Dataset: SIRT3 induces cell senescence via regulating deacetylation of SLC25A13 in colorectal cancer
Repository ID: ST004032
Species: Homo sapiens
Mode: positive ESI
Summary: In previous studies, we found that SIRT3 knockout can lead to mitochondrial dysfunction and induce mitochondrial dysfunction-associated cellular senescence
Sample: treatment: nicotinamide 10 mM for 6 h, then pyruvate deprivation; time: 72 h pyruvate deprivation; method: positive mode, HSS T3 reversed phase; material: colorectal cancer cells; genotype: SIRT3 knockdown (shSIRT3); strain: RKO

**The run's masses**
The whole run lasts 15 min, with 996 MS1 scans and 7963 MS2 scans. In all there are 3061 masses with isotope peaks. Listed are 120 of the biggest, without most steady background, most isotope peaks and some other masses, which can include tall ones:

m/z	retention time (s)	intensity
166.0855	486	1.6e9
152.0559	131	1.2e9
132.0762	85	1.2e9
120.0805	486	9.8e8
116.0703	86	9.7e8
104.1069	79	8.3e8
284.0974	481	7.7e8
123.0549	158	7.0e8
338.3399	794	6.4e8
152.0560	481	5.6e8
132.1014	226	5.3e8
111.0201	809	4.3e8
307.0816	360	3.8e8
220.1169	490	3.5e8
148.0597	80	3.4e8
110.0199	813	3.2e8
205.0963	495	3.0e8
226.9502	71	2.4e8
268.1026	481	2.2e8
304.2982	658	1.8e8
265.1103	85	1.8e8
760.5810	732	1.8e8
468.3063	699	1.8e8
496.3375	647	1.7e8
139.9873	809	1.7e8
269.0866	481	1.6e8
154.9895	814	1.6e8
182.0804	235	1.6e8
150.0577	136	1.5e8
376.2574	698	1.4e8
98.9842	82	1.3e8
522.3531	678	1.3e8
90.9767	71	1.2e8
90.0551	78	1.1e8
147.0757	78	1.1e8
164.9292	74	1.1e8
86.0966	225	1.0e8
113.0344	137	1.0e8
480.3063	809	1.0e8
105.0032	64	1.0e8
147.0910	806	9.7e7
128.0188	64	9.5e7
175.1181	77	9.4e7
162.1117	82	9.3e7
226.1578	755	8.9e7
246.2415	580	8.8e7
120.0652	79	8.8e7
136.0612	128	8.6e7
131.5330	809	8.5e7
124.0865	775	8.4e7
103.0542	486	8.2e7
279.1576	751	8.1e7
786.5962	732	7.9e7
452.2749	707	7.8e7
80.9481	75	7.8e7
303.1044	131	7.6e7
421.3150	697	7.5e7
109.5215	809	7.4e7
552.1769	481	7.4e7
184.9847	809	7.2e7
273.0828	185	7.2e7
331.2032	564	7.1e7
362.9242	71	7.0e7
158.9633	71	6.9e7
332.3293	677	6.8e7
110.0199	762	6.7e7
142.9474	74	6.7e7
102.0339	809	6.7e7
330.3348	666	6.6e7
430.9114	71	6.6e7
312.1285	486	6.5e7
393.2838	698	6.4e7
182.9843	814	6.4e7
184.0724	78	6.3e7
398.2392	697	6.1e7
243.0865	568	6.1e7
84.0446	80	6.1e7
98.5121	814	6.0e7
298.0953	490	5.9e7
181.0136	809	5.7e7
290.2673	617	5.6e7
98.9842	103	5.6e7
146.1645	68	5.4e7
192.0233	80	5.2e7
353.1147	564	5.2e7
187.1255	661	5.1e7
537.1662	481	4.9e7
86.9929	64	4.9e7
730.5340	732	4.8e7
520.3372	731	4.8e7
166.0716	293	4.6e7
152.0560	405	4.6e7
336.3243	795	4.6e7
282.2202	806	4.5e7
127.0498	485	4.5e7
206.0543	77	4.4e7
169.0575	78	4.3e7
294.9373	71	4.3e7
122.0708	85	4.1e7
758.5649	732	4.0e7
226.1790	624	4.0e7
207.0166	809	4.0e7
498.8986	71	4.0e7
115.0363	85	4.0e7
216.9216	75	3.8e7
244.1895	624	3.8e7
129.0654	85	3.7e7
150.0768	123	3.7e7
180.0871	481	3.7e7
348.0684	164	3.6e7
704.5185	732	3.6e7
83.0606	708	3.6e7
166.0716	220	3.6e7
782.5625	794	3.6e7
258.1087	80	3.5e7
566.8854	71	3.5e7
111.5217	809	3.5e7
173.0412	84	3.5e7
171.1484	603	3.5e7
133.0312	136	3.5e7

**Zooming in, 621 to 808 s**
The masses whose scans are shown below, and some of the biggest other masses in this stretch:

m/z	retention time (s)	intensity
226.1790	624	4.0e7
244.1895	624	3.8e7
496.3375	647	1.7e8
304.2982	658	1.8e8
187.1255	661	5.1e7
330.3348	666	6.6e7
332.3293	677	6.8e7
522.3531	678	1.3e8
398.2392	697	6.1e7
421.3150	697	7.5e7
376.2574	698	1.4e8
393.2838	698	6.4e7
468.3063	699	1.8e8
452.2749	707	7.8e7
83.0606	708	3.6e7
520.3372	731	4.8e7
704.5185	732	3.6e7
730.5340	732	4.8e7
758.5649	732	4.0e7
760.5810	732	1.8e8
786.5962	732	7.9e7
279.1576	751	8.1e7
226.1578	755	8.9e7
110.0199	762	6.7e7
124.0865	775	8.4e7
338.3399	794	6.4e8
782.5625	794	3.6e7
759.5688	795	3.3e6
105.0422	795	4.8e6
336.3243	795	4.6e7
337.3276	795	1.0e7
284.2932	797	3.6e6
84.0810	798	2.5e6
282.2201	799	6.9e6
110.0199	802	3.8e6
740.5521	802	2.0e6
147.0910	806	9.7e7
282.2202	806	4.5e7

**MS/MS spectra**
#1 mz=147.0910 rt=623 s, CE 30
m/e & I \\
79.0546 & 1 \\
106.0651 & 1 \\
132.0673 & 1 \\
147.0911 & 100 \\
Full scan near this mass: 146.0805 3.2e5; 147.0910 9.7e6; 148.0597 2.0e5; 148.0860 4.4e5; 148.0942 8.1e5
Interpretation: Composition C9H11N2+; not identified further.
Peak assignments: 79.0546: C6H7+ (loss of C3H4N2); 106.0651: C7H8N+ (loss of C2H3N); 132.0673: C8H8N2+•; 147.0911: C9H11N2+ (precursor)

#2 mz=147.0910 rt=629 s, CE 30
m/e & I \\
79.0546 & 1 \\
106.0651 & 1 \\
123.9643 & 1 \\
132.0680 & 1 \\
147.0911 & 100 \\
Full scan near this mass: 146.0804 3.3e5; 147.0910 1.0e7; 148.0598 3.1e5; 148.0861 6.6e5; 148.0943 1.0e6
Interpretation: Composition C9H11N2+; not identified further.
Peak assignments: 79.0546: C6H7+ (loss of C3H4N2); 106.0651: C7H8N+ (loss of C2H3N); 132.0680: C8H8N2+•; 147.0911: C9H11N2+ (precursor)

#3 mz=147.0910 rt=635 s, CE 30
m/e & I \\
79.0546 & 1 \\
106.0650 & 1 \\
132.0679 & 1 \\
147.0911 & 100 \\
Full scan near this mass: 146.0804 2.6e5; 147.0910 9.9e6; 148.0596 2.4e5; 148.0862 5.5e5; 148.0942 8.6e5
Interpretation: Composition C9H11N2+; not identified further.
Peak assignments: 79.0546: C6H7+ (loss of C3H4N2); 106.0650: C7H8N+ (loss of C2H3N); 132.0679: C8H8N2+•; 147.0911: C9H11N2+ (precursor)

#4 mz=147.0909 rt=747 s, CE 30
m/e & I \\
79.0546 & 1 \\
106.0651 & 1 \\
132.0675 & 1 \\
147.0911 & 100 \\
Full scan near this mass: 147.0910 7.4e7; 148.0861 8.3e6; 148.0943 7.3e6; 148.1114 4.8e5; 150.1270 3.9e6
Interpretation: Composition C9H11N2+; not identified further.
Peak assignments: 79.0546: C6H7+ (loss of C3H4N2); 106.0651: C7H8N+ (loss of C2H3N); 132.0675: C8H8N2+•; 147.0911: C9H11N2+ (precursor)

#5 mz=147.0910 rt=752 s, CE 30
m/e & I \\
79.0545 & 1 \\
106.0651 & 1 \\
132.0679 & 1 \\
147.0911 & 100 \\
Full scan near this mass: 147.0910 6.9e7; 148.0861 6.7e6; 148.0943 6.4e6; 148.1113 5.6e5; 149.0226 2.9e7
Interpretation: Composition C9H11N2+; not identified further.
Peak assignments: 79.0545: C6H7+ (loss of C3H4N2); 106.0651: C7H8N+ (loss of C2H3N); 132.0679: C8H8N2+•; 147.0911: C9H11N2+ (precursor)

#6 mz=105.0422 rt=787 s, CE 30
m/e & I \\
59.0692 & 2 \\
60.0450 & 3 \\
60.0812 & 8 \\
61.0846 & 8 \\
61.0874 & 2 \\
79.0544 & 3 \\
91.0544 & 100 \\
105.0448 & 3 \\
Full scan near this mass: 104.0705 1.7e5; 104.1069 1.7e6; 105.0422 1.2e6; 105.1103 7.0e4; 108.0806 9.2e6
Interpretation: No confident formula. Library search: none.

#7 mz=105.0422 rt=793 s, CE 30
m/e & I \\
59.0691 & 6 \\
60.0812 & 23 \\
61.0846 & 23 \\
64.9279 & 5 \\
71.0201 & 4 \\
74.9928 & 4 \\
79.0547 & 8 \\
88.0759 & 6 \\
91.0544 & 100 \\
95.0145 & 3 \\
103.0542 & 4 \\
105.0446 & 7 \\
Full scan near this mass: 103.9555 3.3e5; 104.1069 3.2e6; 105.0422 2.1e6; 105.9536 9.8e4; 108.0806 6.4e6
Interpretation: No confident formula. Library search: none.

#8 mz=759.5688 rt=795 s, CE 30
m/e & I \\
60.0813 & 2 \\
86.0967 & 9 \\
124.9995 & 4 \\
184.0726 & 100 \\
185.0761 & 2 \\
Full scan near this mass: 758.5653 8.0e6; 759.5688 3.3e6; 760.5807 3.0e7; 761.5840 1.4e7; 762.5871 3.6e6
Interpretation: A weak lead: PC 34:2, C42H80NO8P, [M+H]+. The selected precursor is its M+1 isotope peak.

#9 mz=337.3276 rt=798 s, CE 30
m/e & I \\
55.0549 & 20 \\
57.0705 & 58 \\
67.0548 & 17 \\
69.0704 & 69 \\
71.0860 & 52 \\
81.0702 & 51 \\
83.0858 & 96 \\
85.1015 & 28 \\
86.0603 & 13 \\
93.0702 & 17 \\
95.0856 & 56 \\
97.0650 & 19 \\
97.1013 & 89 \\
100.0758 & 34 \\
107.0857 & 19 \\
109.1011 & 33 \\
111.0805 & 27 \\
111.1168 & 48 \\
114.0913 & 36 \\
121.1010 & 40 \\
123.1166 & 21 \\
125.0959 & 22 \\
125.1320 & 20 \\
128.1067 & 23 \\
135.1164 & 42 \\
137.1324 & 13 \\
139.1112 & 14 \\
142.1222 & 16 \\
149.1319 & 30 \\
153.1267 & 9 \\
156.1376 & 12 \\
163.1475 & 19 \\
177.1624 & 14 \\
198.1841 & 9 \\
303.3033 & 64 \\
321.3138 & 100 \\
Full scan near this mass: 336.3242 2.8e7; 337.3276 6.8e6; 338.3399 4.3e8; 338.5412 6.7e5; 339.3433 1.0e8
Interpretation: Composition C22H42NO+; not identified further. The selected precursor is its M+1 isotope peak.

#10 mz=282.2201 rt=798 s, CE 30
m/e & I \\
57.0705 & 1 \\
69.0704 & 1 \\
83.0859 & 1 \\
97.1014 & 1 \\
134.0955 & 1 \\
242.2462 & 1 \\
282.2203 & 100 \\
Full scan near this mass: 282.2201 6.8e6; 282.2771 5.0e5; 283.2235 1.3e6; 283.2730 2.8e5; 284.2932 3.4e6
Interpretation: Composition C20H28N+; not identified further. A better scan would help confirm this.
Peak assignments: 57.0705: C4H9+; 69.0704: C5H9+; 83.0859: C6H11+ (loss of C14H17N); 97.1014: C7H13+ (loss of C13H15N); 134.0955: C9H12N+ (loss of C11H16); 282.2203: C20H28N+ (precursor)

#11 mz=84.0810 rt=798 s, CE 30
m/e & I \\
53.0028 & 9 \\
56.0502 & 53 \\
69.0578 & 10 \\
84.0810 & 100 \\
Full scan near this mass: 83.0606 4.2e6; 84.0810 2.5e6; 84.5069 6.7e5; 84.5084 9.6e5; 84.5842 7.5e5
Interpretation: Best ion formula, uncertain: C5H10N+. The spectrum may be mixed.
Peak assignments: 56.0502: C3H6N+ (loss of C2H4); 84.0810: C5H10N+ (precursor)

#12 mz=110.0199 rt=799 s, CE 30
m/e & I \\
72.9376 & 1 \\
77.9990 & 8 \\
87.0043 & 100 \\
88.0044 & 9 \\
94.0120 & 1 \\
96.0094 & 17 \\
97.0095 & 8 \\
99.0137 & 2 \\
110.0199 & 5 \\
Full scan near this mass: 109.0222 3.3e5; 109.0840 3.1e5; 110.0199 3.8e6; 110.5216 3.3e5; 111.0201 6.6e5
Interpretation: Likely inorganic or metal-containing ion.

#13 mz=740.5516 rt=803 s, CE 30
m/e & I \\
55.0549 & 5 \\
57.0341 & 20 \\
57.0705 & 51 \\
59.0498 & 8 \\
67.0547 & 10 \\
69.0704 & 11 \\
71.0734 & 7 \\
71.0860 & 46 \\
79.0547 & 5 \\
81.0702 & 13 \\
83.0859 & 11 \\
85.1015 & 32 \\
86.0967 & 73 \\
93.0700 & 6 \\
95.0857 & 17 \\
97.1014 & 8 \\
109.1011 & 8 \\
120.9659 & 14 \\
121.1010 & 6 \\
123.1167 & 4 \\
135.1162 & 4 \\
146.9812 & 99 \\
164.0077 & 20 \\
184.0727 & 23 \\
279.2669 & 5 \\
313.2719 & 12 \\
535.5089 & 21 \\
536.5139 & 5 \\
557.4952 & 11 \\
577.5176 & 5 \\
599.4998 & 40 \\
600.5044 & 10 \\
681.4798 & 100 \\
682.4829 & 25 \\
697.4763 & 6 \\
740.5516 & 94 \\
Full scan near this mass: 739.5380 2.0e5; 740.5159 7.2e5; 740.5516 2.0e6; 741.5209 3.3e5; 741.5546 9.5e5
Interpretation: Best ion formula, uncertain: C40H80NNaO7P+. Class: Glycerophospholipids.
Peak assignments: 55.0549: C4H7+; 57.0341: C3H5O+; 57.0705: C4H9+; 59.0498: C3H7O+; 67.0547: C5H7+; 69.0704: C5H9+; 71.0860: C5H11+; 79.0547: C6H7+; 81.0702: C6H9+; 83.0859: C6H11+; 85.1015: C6H13+; 86.0967: C5H12N+; 93.0700: C7H9+; 95.0857: C7H11+; 97.1014: C7H13+; 109.1011: C8H13+; 121.1010: C9H13+; 123.1167: C9H15+; 135.1162: C10H15+; 146.9812: C2H5NaO4P+; 164.0077: C2H8NNaO4P+; 279.2669: C19H35O+; 535.5089: C35H67O3+; 681.4798: C37H71NaO7P+ (loss of C3H9N); 740.5516: C40H80NNaO7P+ (precursor)

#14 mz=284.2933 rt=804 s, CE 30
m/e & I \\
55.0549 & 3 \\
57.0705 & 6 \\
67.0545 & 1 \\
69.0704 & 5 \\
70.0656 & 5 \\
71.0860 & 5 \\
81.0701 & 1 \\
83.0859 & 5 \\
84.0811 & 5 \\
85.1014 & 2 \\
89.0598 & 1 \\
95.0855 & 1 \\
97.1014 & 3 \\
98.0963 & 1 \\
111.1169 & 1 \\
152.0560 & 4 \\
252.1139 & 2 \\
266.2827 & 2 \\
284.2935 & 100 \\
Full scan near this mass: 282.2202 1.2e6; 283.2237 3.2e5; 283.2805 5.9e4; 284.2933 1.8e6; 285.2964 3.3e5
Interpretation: C18H38NO+; most likely C18H37NO as [M+H]+. No structure assigned.
Possible structures for C18H37NO [M+H]+ (probability): N-octadecylidenehydroxylamine, CCCCCCCCCCCCCCCCCC=NO, p=18%; not listed, p=82%
Peak assignments: 55.0549: C4H7+; 57.0705: C4H9+; 67.0545: C5H7+; 69.0704: C5H9+; 70.0656: C4H8N+; 71.0860: C5H11+; 81.0701: C6H9+; 83.0859: C6H11+; 84.0811: C5H10N+; 85.1014: C6H13+ (loss of C12H25NO); 95.0855: C7H11+; 97.1014: C7H13+ (loss of C11H25NO); 98.0963: C6H12N+ (loss of C12H26O); 111.1169: C8H15+ (loss of C10H23NO); 284.2935: C18H38NO+ (precursor)

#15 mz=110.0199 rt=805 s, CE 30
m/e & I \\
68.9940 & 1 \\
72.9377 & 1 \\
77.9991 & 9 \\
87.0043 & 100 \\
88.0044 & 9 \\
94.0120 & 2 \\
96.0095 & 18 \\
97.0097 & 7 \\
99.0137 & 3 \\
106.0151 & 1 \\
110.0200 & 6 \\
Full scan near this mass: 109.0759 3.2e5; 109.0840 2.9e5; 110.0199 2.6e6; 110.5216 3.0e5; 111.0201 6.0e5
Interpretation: Likely inorganic or metal-containing ion. A better scan would help confirm this.

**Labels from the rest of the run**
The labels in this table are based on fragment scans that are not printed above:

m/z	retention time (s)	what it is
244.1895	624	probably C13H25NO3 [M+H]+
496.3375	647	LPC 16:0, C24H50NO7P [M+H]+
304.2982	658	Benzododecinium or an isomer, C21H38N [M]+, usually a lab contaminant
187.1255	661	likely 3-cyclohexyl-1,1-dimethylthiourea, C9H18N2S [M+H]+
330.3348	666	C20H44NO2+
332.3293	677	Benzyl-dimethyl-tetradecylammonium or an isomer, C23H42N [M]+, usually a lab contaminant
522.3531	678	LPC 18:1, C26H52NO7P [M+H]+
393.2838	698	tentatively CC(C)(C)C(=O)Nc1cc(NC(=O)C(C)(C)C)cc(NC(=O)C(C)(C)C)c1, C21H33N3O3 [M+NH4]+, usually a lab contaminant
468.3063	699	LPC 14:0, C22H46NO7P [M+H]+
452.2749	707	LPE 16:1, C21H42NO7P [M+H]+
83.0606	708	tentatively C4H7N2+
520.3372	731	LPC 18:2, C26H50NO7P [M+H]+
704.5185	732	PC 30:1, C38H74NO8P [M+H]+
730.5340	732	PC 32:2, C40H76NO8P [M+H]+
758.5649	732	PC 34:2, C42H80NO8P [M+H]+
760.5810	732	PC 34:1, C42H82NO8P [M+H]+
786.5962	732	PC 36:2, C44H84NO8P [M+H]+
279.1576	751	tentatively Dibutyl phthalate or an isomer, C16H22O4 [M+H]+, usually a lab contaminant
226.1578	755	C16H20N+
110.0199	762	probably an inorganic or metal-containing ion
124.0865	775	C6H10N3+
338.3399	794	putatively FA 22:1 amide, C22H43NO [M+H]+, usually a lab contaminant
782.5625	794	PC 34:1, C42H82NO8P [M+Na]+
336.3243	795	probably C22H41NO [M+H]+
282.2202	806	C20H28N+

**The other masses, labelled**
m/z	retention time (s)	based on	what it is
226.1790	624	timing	probably [M+H-H2O]+ of the molecule that gives 244.1895 (C13H25NO3)
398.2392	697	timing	probably [M+Na]+ of the molecule that gives 393.2838 (C21H33N3O3), usually a lab contaminant
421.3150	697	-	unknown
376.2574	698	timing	probably [M+H]+ of the molecule that gives 393.2838 (C21H33N3O3), usually a lab contaminant
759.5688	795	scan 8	perhaps an isotope peak of C42H81NO8P+
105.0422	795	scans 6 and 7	unknown
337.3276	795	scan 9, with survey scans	probably an isotope peak of 336.3243
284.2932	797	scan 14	probably C18H37NO [M+H]+
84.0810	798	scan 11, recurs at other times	tentatively C5H10N+ (the spectrum may be mixed) (perhaps background, or a peak's tail)
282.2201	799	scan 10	probably C20H28N+
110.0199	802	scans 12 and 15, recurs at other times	probably an inorganic or metal-containing ion (perhaps background, or a peak's tail)
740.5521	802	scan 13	tentatively C40H80NNaO7P+
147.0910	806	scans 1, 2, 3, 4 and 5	C9H11N2+

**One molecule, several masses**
- At 624 s, 2 masses probably come from one molecule, C13H25NO3: 244.1895 [M+H]+ and 226.1790 [M+H-H2O]+.
- At 698 s, 3 masses probably come from one molecule, tentatively CC(C)(C)C(=O)Nc1cc(NC(=O)C(C)(C)C)cc(NC(=O)C(C)(C)C)c1 (C21H33N3O3), usually a lab contaminant: 393.2838 [M+NH4]+, 376.2574 [M+H]+ and 398.2392 [M+Na]+.